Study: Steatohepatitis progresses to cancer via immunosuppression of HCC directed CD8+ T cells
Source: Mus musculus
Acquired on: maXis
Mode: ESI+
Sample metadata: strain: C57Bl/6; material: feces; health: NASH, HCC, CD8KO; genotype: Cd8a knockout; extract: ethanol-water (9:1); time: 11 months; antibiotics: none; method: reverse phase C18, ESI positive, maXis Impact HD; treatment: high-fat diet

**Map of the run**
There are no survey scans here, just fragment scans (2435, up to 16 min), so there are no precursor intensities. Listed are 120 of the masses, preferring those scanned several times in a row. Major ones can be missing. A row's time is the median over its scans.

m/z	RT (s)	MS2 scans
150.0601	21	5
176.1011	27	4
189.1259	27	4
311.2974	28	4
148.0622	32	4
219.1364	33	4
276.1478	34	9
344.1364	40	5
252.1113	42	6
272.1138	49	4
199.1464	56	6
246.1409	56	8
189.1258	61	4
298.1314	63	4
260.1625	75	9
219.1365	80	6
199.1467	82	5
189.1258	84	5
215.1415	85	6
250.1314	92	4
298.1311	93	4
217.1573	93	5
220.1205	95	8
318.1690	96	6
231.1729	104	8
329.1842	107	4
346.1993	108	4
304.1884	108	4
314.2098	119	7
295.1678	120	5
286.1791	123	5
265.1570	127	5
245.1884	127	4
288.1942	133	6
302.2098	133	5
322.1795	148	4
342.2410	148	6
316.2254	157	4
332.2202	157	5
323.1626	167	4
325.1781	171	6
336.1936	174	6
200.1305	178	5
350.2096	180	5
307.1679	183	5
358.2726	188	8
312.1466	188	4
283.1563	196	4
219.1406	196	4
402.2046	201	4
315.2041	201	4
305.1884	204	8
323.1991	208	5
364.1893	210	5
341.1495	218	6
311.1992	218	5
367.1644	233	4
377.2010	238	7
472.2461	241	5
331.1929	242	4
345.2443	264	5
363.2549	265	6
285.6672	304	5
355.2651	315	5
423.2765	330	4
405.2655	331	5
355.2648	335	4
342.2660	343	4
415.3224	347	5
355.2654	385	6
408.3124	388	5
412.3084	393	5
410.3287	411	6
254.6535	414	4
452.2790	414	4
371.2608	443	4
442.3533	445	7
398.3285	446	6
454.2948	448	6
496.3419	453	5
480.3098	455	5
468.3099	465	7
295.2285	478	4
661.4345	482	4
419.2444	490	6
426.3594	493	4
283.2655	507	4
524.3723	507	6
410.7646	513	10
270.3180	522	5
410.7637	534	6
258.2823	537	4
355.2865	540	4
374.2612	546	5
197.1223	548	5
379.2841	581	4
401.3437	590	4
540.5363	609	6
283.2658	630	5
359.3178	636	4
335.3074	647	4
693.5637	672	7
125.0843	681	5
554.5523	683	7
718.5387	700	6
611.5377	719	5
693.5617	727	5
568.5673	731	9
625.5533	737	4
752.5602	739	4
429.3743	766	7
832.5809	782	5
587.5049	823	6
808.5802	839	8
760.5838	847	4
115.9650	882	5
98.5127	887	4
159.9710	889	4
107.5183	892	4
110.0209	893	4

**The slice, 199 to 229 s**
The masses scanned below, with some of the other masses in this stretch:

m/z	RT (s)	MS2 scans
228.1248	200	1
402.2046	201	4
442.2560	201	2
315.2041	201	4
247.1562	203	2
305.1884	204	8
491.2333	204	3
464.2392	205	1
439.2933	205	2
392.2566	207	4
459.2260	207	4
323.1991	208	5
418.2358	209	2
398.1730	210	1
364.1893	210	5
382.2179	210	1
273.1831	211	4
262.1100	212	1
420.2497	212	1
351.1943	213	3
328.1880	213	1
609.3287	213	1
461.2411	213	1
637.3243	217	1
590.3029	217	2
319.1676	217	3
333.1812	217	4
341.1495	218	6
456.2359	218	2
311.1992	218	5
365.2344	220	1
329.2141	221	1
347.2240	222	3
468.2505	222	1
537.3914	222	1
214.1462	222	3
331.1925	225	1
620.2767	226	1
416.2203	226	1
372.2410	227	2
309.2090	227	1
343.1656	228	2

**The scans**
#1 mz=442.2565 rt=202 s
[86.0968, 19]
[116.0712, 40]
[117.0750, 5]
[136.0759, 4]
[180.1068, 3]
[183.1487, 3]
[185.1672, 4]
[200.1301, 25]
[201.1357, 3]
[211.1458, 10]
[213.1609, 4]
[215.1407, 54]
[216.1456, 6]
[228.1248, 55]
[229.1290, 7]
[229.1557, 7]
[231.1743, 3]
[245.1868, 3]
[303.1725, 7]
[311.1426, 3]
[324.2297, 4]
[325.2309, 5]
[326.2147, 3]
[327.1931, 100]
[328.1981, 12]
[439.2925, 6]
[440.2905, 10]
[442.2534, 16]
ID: [M+H]+ of C21H35N3O7; a weak lead is COC(=O)CCC(=O)NC(CC(C)C)C(=O)NC(C(=O)N1CCCC1C(=O)O)C(C)C or something close to it. Confidence 0.52. Likely class: Carboxylic acids and derivatives.
Structure candidates for C21H35N3O7 [M+H]+, most likely first: COC(=O)CCC(=O)NC(CC(C)C)C(=O)NC(C(=O)N1CCCC1C(=O)O)C(C)C (11%); CC(C)CC(NC(=O)CCCC(=O)O)C(=O)NC(C(=O)N1CCCC1C(=O)O)C(C)C (in silico) (3%); not listed (86%)
Peaks: 442.2534 C21H36N3O7+ (precursor); 327.1931 C16H27N2O5+; 324.2297 C17H30N3O3+; 229.1557 C11H21N2O3+; 228.1248 C11H18NO4+; 215.1407 C10H19N2O3+; 213.1609 C11H21N2O2+; 211.1458 C11H19N2O2+; 200.1301 C10H18NO3+; 185.1672 C10H21N2O+; 136.0759 C8H10NO+; 116.0712 C5H10NO2+; 86.0968 C5H12N+

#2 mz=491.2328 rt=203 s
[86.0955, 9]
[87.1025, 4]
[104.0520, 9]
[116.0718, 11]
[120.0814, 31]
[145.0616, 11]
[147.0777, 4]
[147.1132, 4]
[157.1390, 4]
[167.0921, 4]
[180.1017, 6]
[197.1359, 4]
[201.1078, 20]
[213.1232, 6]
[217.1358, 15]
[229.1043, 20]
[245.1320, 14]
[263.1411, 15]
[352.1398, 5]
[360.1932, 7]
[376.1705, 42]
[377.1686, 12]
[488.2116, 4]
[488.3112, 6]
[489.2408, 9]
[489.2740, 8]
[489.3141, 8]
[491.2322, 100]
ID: Likely formula C24H34N4O5S ([M+H]+, ion C24H35N4O5S+). Confidence 0.89. Likely class: Polypeptides.
Structure candidates for C24H34N4O5S [M+H]+, most likely first: CSCCC(N)C(=O)N1CCCC1C(=O)NC(Cc1ccccc1)C(=O)N1CCCC1C(=O)O (in silico) (22%); not listed (78%)
Peaks: 491.2322 C24H35N4O5S+ (precursor); 360.1932 C19H26N3O4+; 352.1398 C21H22NO2S+; 263.1411 C14H19N2O3+; 217.1358 C13H17N2O+; 201.1078 C9H17N2OS+; 147.1132 C6H15N2O2+; 147.0777 C5H11N2O3+; 145.0616 C5H9N2O3+; 120.0814 C8H10N+; 116.0718 C5H10NO2+; 86.0955 C5H12N+

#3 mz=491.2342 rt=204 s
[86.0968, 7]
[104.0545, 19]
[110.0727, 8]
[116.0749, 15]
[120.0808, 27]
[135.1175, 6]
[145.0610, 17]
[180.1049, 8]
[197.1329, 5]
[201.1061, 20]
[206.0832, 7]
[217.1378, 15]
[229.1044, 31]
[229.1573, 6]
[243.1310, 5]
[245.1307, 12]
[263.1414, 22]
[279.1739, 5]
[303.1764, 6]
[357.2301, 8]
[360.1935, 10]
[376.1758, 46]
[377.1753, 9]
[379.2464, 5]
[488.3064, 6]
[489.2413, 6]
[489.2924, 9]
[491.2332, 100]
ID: Best ion formula, uncertain: C24H35N4O5S+. Confidence 0.58.
Structure candidates for C24H34N4O5S [M+H]+, most likely first: CSCCC(N)C(=O)N1CCCC1C(=O)NC(Cc1ccccc1)C(=O)N1CCCC1C(=O)O (in silico) (11%); not listed (89%)
Peaks: 491.2332 C24H35N4O5S+ (precursor); 379.2464 C21H35N2O2S+; 360.1935 C19H26N3O4+; 245.1307 C14H17N2O2+; 243.1310 C10H19N4OS+; 229.1573 C11H21N2O3+; 206.0832 C11H12NO3+; 197.1329 C15H17+; 145.0610 C5H9N2O3+; 135.1175 C10H15+; 120.0808 C8H10N+; 110.0727 C5H8N3+; 104.0545 C4H10NS+; 86.0968 C5H12N+

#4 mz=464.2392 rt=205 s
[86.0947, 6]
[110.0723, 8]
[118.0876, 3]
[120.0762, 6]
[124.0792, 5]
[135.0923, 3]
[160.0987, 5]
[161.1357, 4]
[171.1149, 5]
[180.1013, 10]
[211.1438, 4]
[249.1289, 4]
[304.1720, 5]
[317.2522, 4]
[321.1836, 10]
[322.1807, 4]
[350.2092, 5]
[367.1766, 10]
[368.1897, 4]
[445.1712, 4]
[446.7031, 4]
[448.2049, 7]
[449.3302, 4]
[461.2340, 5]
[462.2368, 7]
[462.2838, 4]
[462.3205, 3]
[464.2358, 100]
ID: Elutes with scan 1, and the two masses fit one molecule, C21H35N3O7, as [M+H]+ there and [M+Na]+ here. [M+Na]+ of C21H35N3O7; a weak lead is COC(=O)CCC(=O)NC(CC(C)C)C(=O)NC(C(=O)N1CCCC1C(=O)O)C(C)C or something close to it. Confidence 0.51. Likely class: Carboxylic acids and derivatives. Another ion of the same compound would help confirm this.
Peaks: 464.2358 C21H35N3NaO7+ (precursor); 448.2049 C20H31N3NaO7+ (loss of CH4); 161.1357 C12H17+; 160.0987 C7H14NO3+; 120.0762 C3H10N3O2+; 118.0876 C5H12NO2+; 110.0723 C5H8N3+

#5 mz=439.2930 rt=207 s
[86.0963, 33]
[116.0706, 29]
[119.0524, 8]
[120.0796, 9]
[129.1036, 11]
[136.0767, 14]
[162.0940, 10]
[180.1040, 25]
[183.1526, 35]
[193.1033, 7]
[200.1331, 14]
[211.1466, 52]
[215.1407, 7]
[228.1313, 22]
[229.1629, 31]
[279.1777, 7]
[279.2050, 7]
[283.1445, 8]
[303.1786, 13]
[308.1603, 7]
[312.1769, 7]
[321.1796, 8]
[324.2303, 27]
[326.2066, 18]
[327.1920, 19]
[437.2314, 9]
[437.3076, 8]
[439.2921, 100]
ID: Likely formula C22H38N4O5 ([M+H]+, ion C22H39N4O5+). Confidence 0.92. Likely class: Polypeptides. This scan alone may not settle the call.
Structure candidates for C22H38N4O5 [M+H]+, most likely first: CCC(C)C(N)C(=O)N1CCCC1C(=O)NC(CC(C)C)C(=O)N1CCCC1C(=O)O (in silico) (4%); CC(C)CC(N)C(=O)N1CCCC1C(=O)NC(CC(C)C)C(=O)N1CCCC1C(=O)O (in silico) (4%); CCC(C)C(NC(=O)C1CCCN1C(=O)C(N)CC(C)C)C(=O)N1CCCC1C(=O)O (in silico) (3%); not listed (89%)
Peaks: 439.2921 C22H39N4O5+ (precursor); 327.1920 C16H27N2O5+; 326.2066 C16H28N3O4+; 324.2303 C17H30N3O3+; 308.1603 C15H22N3O4+; 283.1445 C12H19N4O4+; 279.2050 C11H27N4O4+; 279.1777 C20H23O+; 229.1629 C16H21O+; 215.1407 C10H19N2O3+; 211.1466 C11H19N2O2+; 193.1033 C15H13+; 183.1526 C10H19N2O+; 180.1040 C10H14NO2+; 162.0940 C10H12NO+; 136.0767 C8H10NO+; 129.1036 C6H13N2O+; 116.0706 C5H10NO2+; 86.0963 C5H12N+

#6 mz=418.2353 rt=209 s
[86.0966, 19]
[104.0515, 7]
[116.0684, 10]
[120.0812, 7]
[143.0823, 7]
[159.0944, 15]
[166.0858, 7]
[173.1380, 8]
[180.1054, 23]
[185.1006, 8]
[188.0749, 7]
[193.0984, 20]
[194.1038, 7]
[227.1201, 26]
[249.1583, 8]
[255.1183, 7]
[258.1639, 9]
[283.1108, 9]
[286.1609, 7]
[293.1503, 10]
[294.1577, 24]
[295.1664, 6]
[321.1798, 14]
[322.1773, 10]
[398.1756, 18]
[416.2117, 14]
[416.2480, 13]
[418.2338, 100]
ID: Best ion formula, uncertain: C22H32N3O5+. Another ion of the same compound would help confirm this. Confidence 0.72.
Peaks: 418.2338 C22H32N3O5+ (precursor); 322.1773 C16H24N3O4+ (loss of C6H8O); 321.1798 C17H25N2O4+ (loss of C5H7NO); 295.1664 C15H23N2O4+; 293.1503 C15H21N2O4+; 286.1609 C21H20N+; 258.1639 C15H20N3O+; 255.1183 C20H15+; 227.1201 C14H15N2O+; 193.0984 C10H13N2O2+; 180.1054 C10H14NO2+; 159.0944 C10H11N2+; 143.0823 C6H11N2O2+; 120.0812 C8H10N+; 104.0515 C7H6N+; 86.0966 C5H12N+

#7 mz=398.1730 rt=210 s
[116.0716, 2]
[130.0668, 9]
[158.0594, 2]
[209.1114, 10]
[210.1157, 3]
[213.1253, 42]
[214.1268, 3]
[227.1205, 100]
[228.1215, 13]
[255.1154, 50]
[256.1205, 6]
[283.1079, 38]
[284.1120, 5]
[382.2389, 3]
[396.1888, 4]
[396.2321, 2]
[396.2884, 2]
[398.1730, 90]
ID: Likely formula C21H23N3O5 ([M+H]+, ion C21H24N3O5+). Confidence 0.84.
Structure candidates for C21H23N3O5 [M+H]+, most likely first: O=C(Cc1c[nH]c2ccccc12)C(=O)N1CCCC1C(=O)N1CCCC1C(=O)O (in silico) (21%); not listed (79%)
Peaks: 398.1730 C21H24N3O5+ (precursor); 283.1079 C16H15N2O3+; 255.1154 C15H15N2O2+; 227.1205 C14H15N2O+; 213.1253 C10H17N2O3+; 209.1114 C14H13N2+; 130.0668 C9H8N+

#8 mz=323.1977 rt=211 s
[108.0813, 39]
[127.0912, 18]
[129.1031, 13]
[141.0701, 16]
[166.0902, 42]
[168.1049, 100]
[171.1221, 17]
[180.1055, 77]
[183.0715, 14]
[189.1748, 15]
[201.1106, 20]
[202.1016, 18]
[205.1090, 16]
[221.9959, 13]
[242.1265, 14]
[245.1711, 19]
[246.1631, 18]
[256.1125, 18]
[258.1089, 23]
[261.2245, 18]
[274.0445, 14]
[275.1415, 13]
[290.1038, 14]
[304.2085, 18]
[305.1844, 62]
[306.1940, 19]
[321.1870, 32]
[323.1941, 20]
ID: Best ion formula, uncertain: C17H27N2O4+. Another ion of the same compound would help confirm this.

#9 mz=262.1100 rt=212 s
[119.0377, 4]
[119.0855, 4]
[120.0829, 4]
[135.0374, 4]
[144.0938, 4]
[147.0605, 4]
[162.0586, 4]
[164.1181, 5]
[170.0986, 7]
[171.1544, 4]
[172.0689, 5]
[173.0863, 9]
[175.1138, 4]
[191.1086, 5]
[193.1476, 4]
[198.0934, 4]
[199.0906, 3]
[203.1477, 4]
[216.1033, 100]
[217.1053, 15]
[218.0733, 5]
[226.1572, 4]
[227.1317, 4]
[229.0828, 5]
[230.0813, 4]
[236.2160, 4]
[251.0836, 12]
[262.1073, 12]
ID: Likely formula C14H15NO4 ([M+H]+, ion C14H16NO4+). This scan alone may not settle the call. Confidence 0.73.
Peaks: 262.1073 C14H16NO4+ (precursor); 230.0813 C13H12NO3+ (loss of CH4O); 216.1033 C13H14NO2+ (loss of CH2O2); 198.0934 C13H12NO+ (loss of CH2O2 + H2O); 191.1086 C12H15O2+ (loss of C2HNO2); 170.0986 C12H12N+ (loss of C2H4O4)

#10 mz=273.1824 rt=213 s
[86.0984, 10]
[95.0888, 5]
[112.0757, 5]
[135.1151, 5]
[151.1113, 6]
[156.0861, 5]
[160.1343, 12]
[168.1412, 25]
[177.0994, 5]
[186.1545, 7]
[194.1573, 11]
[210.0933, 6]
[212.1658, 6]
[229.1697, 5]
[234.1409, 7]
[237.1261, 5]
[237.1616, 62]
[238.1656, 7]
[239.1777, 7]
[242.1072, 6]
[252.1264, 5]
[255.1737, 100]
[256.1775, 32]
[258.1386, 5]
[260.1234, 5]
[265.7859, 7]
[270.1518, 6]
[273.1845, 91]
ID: Best ion formula, uncertain: C13H25N2O4+. This scan alone may not settle the call. Confidence 0.58.
Peaks: 273.1845 C13H25N2O4+ (precursor); 255.1737 C13H23N2O3+ (loss of H2O); 237.1616 C13H21N2O2+ (loss of 2 H2O); 212.1658 C12H22NO2+ (loss of CH3NO2); 194.1573 C12H20NO+ (loss of CH5NO3); 168.1412 C10H18NO+; 160.1343 C8H18NO2+; 151.1113 C10H15O+; 135.1151 C5H15N2O2+; 112.0757 C6H10NO+; 86.0984 C5H12N+

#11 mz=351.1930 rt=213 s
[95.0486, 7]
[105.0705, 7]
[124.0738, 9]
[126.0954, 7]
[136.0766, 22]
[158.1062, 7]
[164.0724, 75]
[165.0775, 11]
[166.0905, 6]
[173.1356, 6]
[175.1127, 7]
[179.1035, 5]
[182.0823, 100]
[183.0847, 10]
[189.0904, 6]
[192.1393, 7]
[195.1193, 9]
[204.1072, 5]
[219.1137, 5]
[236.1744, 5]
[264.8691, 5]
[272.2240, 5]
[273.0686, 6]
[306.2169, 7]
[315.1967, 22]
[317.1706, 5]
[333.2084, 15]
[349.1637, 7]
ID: Likely formula C18H26N2O5 ([M+H]+, ion C18H27N2O5+). This scan alone may not settle the call. Confidence 0.71.
Peaks: 219.1137 C12H15N2O2+; 195.1193 C15H15+; 192.1393 C12H18NO+; 182.0823 C9H12NO3+; 179.1035 C6H15N2O4+; 175.1127 C12H15O+; 173.1356 C13H17+; 164.0724 C9H10NO2+; 136.0766 C8H10NO+; 105.0705 C8H9+; 95.0486 C6H7O+

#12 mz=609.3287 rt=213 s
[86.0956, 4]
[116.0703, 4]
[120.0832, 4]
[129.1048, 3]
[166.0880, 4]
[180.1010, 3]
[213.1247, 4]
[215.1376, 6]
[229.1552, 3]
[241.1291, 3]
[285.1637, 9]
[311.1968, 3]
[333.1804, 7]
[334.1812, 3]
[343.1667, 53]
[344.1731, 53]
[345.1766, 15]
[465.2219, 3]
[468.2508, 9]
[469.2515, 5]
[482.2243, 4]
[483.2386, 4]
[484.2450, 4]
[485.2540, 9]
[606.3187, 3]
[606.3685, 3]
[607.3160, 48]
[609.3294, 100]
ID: Likely formula C33H44N4O7 ([M+H]+, ion C33H45N4O7+). Confidence 0.88. Likely class: Tetrapyrroles and derivatives. This scan alone may not settle the call.
Peaks: 609.3294 C33H45N4O7+ (precursor); 485.2540 C28H37O7+; 484.2450 C26H34N3O6+; 483.2386 C28H35O7+; 482.2243 C27H32NO7+; 468.2508 C26H34N3O5+; 344.1731 C16H26NO7+; 229.1552 C11H21N2O3+; 213.1247 C10H17N2O3+; 166.0880 C9H12NO2+; 129.1048 C6H13N2O+; 120.0832 C8H10N+; 86.0956 C5H12N+

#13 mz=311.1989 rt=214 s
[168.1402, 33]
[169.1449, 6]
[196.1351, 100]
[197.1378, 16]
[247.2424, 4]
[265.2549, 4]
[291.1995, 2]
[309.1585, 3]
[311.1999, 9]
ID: Likely formula C16H26N2O4 ([M+H]+, ion C16H27N2O4+). Confidence 0.80. Likely class: Carboxylic acids and derivatives.
Structure candidates for C16H26N2O4 [M+H]+, most likely first: CC(C)(C)CC(=O)N1CCCC1C(=O)N1CCC(C(=O)O)C1 (13%); CCCCCC(=O)N1CCCC1C(=O)N1CCCC1C(=O)O (in silico) (6%); not listed (81%)
Peaks: 311.1999 C16H27N2O4+ (precursor); 196.1351 C11H18NO2+; 168.1402 C10H18NO+

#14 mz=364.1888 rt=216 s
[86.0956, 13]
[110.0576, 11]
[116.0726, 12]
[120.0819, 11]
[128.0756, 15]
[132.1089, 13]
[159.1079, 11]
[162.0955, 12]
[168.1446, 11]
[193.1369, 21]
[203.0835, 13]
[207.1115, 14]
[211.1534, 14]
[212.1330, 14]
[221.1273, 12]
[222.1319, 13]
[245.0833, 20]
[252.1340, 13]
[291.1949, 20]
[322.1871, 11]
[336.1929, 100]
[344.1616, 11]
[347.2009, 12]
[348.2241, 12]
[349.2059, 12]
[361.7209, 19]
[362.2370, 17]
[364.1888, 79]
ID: Best ion formula, uncertain: C18H26N3O5+. This scan alone may not settle the call. Confidence 0.86.
Peaks: 364.1888 C18H26N3O5+ (precursor); 336.1929 C17H26N3O4+ (loss of CO); 252.1340 C12H18N3O3+; 245.0833 C14H13O4+; 222.1319 C16H16N+; 203.0835 C11H11N2O2+; 193.1369 C11H17N2O+; 120.0819 C8H10N+; 116.0726 C5H10NO2+; 86.0956 C5H12N+

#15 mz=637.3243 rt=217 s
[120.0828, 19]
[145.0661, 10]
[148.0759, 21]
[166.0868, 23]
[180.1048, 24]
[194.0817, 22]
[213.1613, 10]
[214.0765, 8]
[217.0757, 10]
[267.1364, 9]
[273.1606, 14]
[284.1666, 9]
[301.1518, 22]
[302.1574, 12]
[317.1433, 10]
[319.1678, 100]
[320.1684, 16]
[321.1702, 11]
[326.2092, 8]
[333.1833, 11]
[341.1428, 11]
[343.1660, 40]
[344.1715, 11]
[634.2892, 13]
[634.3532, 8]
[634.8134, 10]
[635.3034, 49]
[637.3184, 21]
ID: Likely formula C17H22N2O4 ([2M+H]+, ion C34H45N4O8+). Another ion of the same compound would help confirm this. Confidence 0.74.
Peaks: 326.2092 C16H28N3O4+; 319.1678 C17H23N2O4+; 301.1518 C12H21N4O5+; 284.1666 C18H22NO2+; 267.1364 C13H19N2O4+; 213.1613 C11H21N2O2+; 194.0817 C10H12NO3+; 180.1048 C10H14NO2+; 166.0868 C9H12NO2+; 148.0759 C9H10NO+; 145.0661 C10H9O+; 120.0828 C8H10N+

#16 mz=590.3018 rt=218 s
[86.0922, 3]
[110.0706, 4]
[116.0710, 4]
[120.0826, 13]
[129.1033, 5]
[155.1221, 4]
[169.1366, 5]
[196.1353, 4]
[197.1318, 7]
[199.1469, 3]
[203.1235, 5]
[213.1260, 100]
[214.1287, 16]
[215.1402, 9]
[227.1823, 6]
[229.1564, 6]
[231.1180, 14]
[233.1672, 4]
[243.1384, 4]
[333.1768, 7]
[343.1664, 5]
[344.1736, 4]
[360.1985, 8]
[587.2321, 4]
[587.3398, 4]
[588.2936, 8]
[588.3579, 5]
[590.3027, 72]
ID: Likely formula C29H43N5O6S ([M+H]+, ion C29H44N5O6S+). Confidence 0.87. Likely class: Polypeptides. This scan alone may not settle the call.
Structure candidates for C29H43N5O6S [M+H]+, most likely first: CSCCC(NC(=O)C(N)C(C)C)C(=O)NC(Cc1ccccc1)C(=O)N1CCCC1C(=O)N1CCCC1C(=O)O (in silico) (16%); not listed (84%)
Peaks: 590.3027 C29H44N5O6S+ (precursor); 229.1564 C11H21N2O3+; 215.1402 C10H19N2O3+; 213.1260 C10H17N2O3+; 203.1235 C9H19N2OS+; 169.1366 C9H17N2O+; 129.1033 C6H13N2O+; 120.0826 C8H10N+; 110.0706 C5H8N3+

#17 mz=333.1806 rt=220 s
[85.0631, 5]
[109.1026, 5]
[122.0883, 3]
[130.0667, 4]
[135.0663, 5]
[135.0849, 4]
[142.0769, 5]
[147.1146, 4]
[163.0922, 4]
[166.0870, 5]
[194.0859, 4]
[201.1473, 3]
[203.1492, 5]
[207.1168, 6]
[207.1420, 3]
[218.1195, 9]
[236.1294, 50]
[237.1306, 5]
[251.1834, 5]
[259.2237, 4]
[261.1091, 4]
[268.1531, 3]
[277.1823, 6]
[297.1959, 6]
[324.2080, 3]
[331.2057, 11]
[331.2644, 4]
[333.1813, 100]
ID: Appears at about the same time as scan 13, and the two masses fit one molecule, C16H26N2O4, as [M+H]+ there and [M+Na]+ here. So this ion is probably C16H26N2NaO4+.
Peaks: 333.1813 C16H26N2NaO4+ (precursor); 277.1823 C15H26NaO3+ (loss of CN2O); 268.1531 C12H23NNaO4+ (loss of C4H3N); 261.1091 C13H18NaO4+ (loss of C3H8N2); 207.1420 C13H19O2+; 135.0663 C5H11O4+; 130.0667 C9H8N+; 109.1026 C8H13+

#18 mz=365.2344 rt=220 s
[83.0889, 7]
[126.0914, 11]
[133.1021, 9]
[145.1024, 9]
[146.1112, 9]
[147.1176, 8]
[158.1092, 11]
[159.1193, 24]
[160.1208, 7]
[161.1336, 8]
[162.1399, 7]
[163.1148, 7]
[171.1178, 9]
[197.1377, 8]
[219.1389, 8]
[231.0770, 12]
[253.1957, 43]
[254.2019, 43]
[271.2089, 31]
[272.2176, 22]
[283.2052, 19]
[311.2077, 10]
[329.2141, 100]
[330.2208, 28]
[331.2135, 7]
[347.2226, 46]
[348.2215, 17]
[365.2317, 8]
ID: Best ion formula, uncertain: C21H33O5+. Confidence 0.86.
Structure candidates for C21H32O5 [M+H]+, most likely first: Tetrahydrocortisone, CC12CCC(O)CC1CCC1C2C(=O)CC2(C)C1CCC2(O)C(=O)CO (11%); Tetrahydroaldosterone, CC12CCC(O)CC1CCC1C2C2CC3(C(O)O2)C(C(=O)CO)CCC13 (9%); not listed (80%)
Peaks: 365.2317 C21H33O5+ (precursor); 347.2226 C21H31O4+ (loss of H2O); 329.2141 C21H29O3+ (loss of 2 H2O); 283.2052 C20H27O+; 271.2089 C19H27O+ (loss of C2H6O4); 253.1957 C19H25+; 219.1389 C14H19O2+; 171.1178 C13H15+; 163.1148 C11H15O+; 161.1336 C12H17+; 159.1193 C12H15+; 147.1176 C11H15+; 145.1024 C11H13+; 133.1021 C10H13+

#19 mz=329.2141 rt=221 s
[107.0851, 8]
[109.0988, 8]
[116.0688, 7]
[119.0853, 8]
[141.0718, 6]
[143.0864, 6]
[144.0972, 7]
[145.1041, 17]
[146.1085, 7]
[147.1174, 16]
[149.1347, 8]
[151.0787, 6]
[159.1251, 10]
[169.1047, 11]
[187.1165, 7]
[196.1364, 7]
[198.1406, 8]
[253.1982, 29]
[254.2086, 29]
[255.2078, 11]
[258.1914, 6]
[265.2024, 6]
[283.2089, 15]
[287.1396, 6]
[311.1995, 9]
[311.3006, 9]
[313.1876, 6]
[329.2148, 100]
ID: Best ion formula, uncertain: C21H29O3+. This scan alone may not settle the call.

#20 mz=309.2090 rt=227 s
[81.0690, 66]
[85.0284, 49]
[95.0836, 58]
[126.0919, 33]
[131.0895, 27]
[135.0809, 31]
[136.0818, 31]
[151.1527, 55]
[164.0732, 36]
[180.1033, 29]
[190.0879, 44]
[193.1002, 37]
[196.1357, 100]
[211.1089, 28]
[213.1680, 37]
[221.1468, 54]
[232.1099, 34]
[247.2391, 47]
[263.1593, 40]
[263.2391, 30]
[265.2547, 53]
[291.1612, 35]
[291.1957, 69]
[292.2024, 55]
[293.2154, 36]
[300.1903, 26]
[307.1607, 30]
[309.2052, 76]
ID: Best ion formula, uncertain: C18H29O4+. This scan alone may not settle the call. Some main peaks are unassigned, so the spectrum may be mixed.

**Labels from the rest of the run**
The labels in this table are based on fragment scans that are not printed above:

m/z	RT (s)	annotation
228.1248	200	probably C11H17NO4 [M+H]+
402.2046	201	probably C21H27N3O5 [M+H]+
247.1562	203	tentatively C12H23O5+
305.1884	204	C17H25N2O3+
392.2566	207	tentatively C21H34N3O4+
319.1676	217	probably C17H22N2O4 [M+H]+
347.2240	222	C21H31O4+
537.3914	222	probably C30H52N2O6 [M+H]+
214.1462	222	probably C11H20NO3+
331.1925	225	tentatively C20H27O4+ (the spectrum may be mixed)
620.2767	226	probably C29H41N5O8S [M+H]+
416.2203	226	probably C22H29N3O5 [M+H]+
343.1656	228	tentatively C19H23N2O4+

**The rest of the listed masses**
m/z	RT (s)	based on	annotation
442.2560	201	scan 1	tentatively COC(=O)CCC(=O)NC(CC(C)C)C(=O)NC(C(=O)N1CCCC1C(=O)O)C(C)C or an isomer, C21H35N3O7 [M+H]+
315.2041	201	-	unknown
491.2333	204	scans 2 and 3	probably C24H34N4O5S [M+H]+
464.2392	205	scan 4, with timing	probably [M+Na]+ of the molecule that gives 442.2560 (C21H35N3O7)
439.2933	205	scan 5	probably C22H38N4O5 [M+H]+
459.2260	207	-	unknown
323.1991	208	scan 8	tentatively C17H27N2O4+
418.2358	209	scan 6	tentatively C22H32N3O5+
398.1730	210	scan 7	probably C21H23N3O5 [M+H]+
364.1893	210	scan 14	tentatively C18H26N3O5+
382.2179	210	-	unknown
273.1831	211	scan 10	tentatively C13H25N2O4+
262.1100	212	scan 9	probably C14H15NO4 [M+H]+
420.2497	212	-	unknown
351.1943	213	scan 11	probably C18H26N2O5 [M+H]+
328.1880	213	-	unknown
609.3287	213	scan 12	probably C33H44N4O7 [M+H]+
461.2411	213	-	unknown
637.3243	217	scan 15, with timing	probably [2M+H]+ of the molecule that gives 319.1676 (C17H22N2O4)
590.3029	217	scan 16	probably C29H43N5O6S [M+H]+
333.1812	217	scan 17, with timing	probably [M+Na]+ of the molecule that gives 311.1992 (C16H26N2O4)
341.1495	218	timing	probably [M+Na]+ of the molecule that gives 319.1676 (C17H22N2O4)
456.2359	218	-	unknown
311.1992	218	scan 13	probably C16H26N2O4 [M+H]+
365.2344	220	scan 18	tentatively C21H33O5+
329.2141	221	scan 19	tentatively C21H29O3+
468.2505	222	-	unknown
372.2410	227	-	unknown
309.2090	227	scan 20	tentatively C18H29O4+ (the spectrum may be mixed)

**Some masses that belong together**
- At 201 s, 2 masses probably come from one molecule, tentatively COC(=O)CCC(=O)NC(CC(C)C)C(=O)NC(C(=O)N1CCCC1C(=O)O)C(C)C or an isomer (C21H35N3O7): 442.2560 [M+H]+ and 464.2392 [M+Na]+.
- At 217 s, 3 masses probably come from one molecule, C17H22N2O4: 319.1676 [M+H]+, 341.1495 [M+Na]+ and 637.3243 [2M+H]+.
- At 218 s, 2 masses probably come from one molecule, C16H26N2O4: 311.1992 [M+H]+ and 333.1812 [M+Na]+.